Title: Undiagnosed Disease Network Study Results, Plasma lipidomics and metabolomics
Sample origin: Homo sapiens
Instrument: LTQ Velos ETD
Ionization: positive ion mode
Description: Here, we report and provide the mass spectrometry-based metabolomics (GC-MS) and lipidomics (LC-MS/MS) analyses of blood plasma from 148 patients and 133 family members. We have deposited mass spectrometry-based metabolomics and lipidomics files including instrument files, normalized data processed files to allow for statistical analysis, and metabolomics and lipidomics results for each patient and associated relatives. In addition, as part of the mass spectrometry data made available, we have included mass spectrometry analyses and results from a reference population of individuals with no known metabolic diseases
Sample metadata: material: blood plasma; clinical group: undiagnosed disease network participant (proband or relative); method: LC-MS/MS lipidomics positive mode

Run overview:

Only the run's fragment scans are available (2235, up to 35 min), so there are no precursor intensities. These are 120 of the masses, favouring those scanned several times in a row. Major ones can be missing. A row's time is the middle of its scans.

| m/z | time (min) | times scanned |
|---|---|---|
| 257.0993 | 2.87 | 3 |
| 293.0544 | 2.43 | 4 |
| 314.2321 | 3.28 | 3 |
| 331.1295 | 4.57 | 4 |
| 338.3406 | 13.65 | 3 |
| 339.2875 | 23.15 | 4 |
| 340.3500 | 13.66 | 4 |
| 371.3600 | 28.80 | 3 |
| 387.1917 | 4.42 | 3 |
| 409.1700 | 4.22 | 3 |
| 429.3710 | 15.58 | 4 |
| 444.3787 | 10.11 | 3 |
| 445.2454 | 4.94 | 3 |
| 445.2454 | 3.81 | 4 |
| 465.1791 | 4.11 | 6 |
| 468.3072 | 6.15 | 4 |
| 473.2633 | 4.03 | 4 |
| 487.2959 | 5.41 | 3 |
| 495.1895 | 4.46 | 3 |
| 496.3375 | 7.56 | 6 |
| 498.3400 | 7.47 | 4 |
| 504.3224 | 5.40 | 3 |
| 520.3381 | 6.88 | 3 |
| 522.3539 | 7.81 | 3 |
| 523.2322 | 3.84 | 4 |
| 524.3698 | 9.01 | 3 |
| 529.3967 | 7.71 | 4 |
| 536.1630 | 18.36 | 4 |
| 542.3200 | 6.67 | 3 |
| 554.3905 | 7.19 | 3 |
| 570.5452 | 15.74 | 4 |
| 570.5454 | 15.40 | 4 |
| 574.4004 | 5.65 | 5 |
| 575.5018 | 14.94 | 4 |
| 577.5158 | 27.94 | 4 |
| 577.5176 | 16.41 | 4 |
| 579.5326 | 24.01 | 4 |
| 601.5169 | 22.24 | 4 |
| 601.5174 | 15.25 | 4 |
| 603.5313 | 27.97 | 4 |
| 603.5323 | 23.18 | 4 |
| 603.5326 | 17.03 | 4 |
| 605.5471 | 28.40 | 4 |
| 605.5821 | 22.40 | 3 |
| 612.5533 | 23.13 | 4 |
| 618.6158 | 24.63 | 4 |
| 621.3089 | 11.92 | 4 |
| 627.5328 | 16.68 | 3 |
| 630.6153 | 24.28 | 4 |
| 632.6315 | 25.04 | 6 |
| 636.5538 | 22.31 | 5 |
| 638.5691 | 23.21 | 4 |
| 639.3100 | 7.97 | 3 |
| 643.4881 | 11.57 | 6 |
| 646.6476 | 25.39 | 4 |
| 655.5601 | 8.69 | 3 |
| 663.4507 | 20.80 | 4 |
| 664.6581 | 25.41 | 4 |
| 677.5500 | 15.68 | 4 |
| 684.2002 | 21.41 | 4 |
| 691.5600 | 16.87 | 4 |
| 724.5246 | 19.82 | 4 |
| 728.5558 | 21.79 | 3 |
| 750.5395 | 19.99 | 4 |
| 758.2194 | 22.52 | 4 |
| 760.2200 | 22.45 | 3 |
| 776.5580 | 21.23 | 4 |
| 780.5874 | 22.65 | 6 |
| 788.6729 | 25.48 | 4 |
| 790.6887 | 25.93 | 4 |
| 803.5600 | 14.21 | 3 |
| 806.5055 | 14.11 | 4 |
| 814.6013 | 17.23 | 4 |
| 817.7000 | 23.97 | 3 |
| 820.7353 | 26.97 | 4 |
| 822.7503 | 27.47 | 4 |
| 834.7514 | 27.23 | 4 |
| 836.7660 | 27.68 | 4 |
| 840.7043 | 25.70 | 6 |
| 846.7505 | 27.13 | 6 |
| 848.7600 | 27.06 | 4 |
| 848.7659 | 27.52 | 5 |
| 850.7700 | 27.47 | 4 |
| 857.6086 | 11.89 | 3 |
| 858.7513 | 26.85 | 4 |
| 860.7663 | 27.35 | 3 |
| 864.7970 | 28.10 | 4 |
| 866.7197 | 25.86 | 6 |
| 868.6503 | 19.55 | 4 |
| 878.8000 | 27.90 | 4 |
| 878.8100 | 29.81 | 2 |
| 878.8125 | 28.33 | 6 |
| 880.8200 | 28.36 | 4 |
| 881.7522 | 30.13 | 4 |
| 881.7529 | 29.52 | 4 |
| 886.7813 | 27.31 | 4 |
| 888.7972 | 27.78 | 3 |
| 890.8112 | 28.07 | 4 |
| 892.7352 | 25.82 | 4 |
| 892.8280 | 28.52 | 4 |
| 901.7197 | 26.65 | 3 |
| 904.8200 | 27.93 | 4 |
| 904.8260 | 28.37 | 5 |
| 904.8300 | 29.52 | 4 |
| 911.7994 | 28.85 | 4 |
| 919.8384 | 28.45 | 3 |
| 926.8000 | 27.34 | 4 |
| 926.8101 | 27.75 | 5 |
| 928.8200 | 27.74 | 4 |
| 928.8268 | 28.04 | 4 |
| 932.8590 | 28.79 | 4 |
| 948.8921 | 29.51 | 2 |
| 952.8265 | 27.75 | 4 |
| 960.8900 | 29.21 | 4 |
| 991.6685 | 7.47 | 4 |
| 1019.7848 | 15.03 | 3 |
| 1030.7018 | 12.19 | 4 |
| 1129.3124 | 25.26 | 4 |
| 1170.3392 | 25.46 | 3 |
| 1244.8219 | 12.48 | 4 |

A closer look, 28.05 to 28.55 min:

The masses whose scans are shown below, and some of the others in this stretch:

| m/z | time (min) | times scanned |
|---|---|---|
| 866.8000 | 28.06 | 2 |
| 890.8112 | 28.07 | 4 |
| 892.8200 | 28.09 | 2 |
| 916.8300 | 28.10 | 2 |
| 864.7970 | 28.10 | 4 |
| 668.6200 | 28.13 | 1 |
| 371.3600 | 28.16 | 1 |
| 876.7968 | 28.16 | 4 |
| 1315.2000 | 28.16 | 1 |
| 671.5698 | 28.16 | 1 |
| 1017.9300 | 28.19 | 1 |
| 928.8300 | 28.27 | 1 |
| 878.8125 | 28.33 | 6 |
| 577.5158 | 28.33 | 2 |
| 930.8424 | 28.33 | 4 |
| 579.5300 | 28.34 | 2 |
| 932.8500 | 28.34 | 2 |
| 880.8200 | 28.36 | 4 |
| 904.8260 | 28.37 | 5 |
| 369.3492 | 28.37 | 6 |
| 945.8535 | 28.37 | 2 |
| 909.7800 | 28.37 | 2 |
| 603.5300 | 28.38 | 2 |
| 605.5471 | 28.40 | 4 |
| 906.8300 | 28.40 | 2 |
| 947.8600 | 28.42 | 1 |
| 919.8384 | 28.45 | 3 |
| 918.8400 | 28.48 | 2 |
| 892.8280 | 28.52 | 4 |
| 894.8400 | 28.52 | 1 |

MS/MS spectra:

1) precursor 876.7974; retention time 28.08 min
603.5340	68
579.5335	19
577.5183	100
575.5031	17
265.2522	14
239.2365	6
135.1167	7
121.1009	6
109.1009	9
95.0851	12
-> Level 3: TG 52:2 | C55H102O6 | [M+NH4]+.

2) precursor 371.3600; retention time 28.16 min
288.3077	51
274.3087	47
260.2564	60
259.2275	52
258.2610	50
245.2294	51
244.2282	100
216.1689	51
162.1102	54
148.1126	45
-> Small ions: 148.1126 C10H14N+. Formula: undetermined. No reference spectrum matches.

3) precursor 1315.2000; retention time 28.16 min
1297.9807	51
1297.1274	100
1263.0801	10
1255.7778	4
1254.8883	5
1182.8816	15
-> Ion formula C90H156NO4+; adduct and structure open. Another ion of the same compound would help confirm this. Much of the strong signal is not assigned to this ion.

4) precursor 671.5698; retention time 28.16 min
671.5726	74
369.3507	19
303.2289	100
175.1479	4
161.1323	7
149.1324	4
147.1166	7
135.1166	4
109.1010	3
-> Tentatively the lipid CE 18:2 (C45H76O2, [M+Na]+).

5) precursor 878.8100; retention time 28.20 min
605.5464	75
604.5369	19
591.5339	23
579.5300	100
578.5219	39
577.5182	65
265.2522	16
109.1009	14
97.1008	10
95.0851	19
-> Level 3: TG 52:1 | C55H104O6 | [M+NH4]+. Sum composition; the individual chains are not resolved.

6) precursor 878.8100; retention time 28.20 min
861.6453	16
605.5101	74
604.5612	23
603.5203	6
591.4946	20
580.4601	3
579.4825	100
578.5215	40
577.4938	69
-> Tentative composition C55H108NO6+. Much of the strong signal is not assigned to this ion.

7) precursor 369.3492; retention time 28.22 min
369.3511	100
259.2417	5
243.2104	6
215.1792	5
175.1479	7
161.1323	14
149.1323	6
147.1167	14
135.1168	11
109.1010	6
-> Ion formula C27H45+; adduct and structure open. Class: Steroids and steroid derivatives.

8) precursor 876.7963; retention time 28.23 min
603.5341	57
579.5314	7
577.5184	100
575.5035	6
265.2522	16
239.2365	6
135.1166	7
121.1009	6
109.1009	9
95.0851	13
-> Assigned product ions: 603.5341 C39H71O4+, 577.5184 C37H69O4+. [M+NH4]+ of TG 52:2, C55H102O6 (rule-based lipid annotation).

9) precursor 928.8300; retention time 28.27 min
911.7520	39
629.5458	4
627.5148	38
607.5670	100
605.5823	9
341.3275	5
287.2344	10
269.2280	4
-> Likely formula C59H106O6 ([M+NH4]+, ion C59H110NO6+). Class: Glycerolipids.

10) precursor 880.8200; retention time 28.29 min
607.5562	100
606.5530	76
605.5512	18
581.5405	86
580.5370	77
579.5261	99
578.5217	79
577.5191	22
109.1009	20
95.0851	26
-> Ion formula C55H108NO6+; adduct and structure open. What was isolated is the M+2 isotope of that ion.

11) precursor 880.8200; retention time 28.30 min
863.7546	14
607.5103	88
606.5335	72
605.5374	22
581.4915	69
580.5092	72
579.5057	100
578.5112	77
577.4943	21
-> Tentative composition C55H108NO6+. What was isolated is the M+2 isotope of that ion.

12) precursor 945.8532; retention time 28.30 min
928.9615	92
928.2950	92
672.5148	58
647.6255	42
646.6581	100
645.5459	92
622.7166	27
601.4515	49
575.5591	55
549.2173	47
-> Ion formula C59H113N2O6+; adduct and structure open. Another ion of the same compound would help confirm this.

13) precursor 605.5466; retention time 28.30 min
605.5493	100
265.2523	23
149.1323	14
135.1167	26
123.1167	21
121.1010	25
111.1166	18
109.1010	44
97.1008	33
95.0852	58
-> Assigned ions: 265.2523 C18H33O+, 135.1167 C10H15+, 121.1010 C9H13+, 109.1010 C8H13+, 97.1008 C7H13+, 95.0852 C7H11+. Ion formula C39H73O4+; adduct and structure open. Class: Glycerolipids.

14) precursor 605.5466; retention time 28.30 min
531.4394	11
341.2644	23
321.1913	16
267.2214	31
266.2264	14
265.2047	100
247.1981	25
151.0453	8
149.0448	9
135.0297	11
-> Ion formula C39H73O4+; adduct and structure open. This scan alone may not settle the call. Much of the strong signal is not assigned to this ion.

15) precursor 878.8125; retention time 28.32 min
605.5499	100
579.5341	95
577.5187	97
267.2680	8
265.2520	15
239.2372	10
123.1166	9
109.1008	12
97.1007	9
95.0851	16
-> triacylglycerol; TG 52:1; C55H104O6; [M+NH4]+. Sum composition; the individual chains are not resolved.

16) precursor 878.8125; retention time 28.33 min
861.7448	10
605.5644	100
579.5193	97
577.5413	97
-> Tentative composition C55H108NO6+.

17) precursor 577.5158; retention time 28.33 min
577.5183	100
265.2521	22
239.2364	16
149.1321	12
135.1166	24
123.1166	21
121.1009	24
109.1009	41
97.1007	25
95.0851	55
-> Ion formula C37H69O4+; adduct and structure open.

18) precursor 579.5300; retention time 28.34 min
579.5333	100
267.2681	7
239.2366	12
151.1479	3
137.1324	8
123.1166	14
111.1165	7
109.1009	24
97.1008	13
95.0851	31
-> Tentative composition C37H71O4+.

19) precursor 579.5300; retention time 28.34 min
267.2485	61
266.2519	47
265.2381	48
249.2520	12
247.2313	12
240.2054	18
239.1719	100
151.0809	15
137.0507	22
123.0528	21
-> Ion formula C37H71O4+; adduct and structure open. This scan alone may not settle the call.

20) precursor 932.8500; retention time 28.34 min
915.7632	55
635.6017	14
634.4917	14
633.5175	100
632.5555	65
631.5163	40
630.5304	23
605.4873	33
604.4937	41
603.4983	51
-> Tentative composition C59H112NO6+. What was isolated is the M+2 isotope of that ion.

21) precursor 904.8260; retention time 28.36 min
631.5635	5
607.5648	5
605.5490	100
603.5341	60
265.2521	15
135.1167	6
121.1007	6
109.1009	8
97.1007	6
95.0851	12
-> Fragment formulas: 605.5490 C39H73O4+, 603.5341 C39H71O4+. Lipid: TG 54:2 (C57H106O6, [M+NH4]+).

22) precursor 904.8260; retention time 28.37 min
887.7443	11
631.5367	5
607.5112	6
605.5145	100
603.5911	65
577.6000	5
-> Tentative composition C57H110NO6+.

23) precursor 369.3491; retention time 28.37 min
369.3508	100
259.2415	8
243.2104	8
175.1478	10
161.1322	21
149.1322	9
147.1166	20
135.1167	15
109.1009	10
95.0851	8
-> Ion formula C27H45+; adduct and structure open.

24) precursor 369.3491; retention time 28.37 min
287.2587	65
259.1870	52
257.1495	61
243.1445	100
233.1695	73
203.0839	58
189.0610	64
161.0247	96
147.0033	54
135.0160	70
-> Ion formula C27H45+; adduct and structure open. This scan alone may not settle the call. Much of the strong signal is not assigned to this ion.

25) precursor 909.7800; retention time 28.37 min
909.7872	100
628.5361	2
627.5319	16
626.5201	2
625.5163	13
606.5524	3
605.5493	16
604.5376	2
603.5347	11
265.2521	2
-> Appears at about the same time as scan 21, and the two masses fit one molecule, C57H106O6, as [M+NH4]+ there and [M+Na]+ here. The ion is then C57H106NaO6+.

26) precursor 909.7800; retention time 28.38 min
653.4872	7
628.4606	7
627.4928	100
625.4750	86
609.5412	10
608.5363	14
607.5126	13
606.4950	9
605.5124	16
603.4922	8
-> Elutes with scan 21, and together they fit one molecule, C57H106O6, as [M+NH4]+ there and [M+Na]+ here. That would make the ion C57H106NaO6+.

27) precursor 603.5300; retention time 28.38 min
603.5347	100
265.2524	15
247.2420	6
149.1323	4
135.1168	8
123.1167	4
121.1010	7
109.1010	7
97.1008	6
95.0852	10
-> Ion formula C39H71O4+; adduct and structure open. Class: Glycerolipids.

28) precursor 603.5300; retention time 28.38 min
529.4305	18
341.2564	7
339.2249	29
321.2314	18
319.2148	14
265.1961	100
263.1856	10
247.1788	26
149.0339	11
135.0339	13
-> Ion formula C39H71O4+; adduct and structure open. This scan alone may not settle the call.

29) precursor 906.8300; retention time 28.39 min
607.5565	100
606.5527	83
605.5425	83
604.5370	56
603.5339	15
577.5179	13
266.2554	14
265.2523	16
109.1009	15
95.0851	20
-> Tentative composition C57H110NO6+. What was isolated is the M+2 isotope of that ion.

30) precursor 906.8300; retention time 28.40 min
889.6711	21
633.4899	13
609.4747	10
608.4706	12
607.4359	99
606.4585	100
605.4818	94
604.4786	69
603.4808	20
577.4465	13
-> Tentative composition C57H110NO6+. What was isolated is the M+2 isotope of that ion.

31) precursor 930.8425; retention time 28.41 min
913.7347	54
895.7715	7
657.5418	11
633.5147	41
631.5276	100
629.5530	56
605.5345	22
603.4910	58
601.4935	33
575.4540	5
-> Ion formula C59H112NO6+; adduct and structure open.

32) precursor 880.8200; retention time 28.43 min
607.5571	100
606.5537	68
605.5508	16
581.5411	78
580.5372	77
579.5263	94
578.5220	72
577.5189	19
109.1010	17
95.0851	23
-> Ion formula C55H108NO6+; adduct and structure open. What was isolated is the M+2 isotope of that ion.

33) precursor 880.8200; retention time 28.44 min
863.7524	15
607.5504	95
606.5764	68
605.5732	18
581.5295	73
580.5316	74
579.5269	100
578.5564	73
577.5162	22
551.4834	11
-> Ion formula C55H108NO6+; adduct and structure open. What was isolated is the M+2 isotope of that ion.

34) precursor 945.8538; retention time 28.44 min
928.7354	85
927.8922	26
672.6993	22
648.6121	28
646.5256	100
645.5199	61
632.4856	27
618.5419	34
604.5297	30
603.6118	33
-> Tentative composition C59H113N2O6+. Another ion of the same compound would help confirm this.

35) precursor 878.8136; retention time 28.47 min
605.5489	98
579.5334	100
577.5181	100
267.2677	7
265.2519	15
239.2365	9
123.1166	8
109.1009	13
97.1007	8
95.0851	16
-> Level 3: TG 52:1 | C55H104O6 | [M+NH4]+.

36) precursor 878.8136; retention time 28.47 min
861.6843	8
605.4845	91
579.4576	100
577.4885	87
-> Tentative composition C55H108NO6+. Much of the strong signal is not assigned to this ion.

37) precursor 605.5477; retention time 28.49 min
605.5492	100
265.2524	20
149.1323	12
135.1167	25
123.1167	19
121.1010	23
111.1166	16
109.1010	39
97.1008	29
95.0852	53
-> Ion formula C39H73O4+; adduct and structure open. Class: Glycerolipids.

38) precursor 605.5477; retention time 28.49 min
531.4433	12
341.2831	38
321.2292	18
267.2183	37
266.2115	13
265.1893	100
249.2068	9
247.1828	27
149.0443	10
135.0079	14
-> Ion formula C39H73O4+; adduct and structure open. This scan alone may not settle the call. Much of the strong signal is not assigned to this ion.

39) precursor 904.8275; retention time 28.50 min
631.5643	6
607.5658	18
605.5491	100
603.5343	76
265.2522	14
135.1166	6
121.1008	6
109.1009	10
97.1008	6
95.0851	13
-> Peaks explained: 607.5658 C39H75O4+, 605.5491 C39H73O4+, 603.5343 C39H71O4+. [M+NH4]+ of TG 54:2, C57H106O6 (rule-based lipid annotation).

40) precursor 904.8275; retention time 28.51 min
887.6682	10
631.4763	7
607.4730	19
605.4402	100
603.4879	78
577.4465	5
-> Tentative composition C57H110NO6+. Much of the strong signal is not assigned to this ion.

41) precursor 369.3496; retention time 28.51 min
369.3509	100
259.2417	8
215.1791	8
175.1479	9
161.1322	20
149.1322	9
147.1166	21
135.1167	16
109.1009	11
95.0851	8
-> Fragments: 161.1322 C12H17+, 147.1166 C11H15+. Ion formula C27H45+; adduct and structure open. Class: Steroids and steroid derivatives.

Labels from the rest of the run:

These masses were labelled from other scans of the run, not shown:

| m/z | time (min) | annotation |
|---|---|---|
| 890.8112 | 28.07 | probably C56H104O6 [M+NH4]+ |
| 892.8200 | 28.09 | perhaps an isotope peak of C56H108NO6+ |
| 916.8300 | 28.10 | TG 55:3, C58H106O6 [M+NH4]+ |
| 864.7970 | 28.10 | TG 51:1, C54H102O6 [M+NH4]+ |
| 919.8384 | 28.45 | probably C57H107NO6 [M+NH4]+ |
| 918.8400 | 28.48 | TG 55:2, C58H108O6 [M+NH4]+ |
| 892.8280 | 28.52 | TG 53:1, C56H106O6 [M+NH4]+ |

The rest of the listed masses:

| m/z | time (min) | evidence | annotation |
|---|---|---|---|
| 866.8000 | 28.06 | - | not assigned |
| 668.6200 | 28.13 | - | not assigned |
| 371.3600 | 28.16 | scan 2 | not assigned |
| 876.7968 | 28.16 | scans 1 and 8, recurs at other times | TG 52:2, C55H102O6 [M+NH4]+ (perhaps background, or a peak's tail) |
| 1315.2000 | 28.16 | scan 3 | probably C90H156NO4+ (the spectrum may be mixed) |
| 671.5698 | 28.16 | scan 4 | tentatively CE 18:2, C45H76O2 [M+Na]+ |
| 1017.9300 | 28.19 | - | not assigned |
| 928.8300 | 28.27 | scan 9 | probably C59H106O6 [M+NH4]+ |
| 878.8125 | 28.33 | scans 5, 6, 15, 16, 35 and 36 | TG 52:1, C55H104O6 [M+NH4]+ |
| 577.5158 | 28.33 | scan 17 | C37H69O4+ |
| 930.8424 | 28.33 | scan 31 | probably C59H112NO6+ |
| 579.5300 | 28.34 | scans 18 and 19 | tentatively C37H71O4+ |
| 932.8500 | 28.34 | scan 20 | perhaps an isotope peak of C59H112NO6+ |
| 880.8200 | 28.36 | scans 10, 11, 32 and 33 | perhaps an isotope peak of C55H108NO6+ |
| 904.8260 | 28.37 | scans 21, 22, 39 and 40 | TG 54:2, C57H106O6 [M+NH4]+ |
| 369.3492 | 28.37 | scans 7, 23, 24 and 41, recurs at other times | C27H45+ (perhaps background, or a peak's tail) |
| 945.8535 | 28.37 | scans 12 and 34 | probably C59H113N2O6+ |
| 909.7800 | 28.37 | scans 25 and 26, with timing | probably [M+Na]+ of the molecule that gives 904.8260 (TG 54:2) |
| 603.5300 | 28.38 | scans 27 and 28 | C39H71O4+ |
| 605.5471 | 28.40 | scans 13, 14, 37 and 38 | C39H73O4+ |
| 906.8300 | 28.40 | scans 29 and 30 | perhaps an isotope peak of C57H110NO6+ |
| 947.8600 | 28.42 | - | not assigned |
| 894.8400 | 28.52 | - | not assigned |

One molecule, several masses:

- At 28.37 min, 2 masses probably come from one molecule, TG 54:2 (C57H106O6): 904.8260 [M+NH4]+ and 909.7800 [M+Na]+.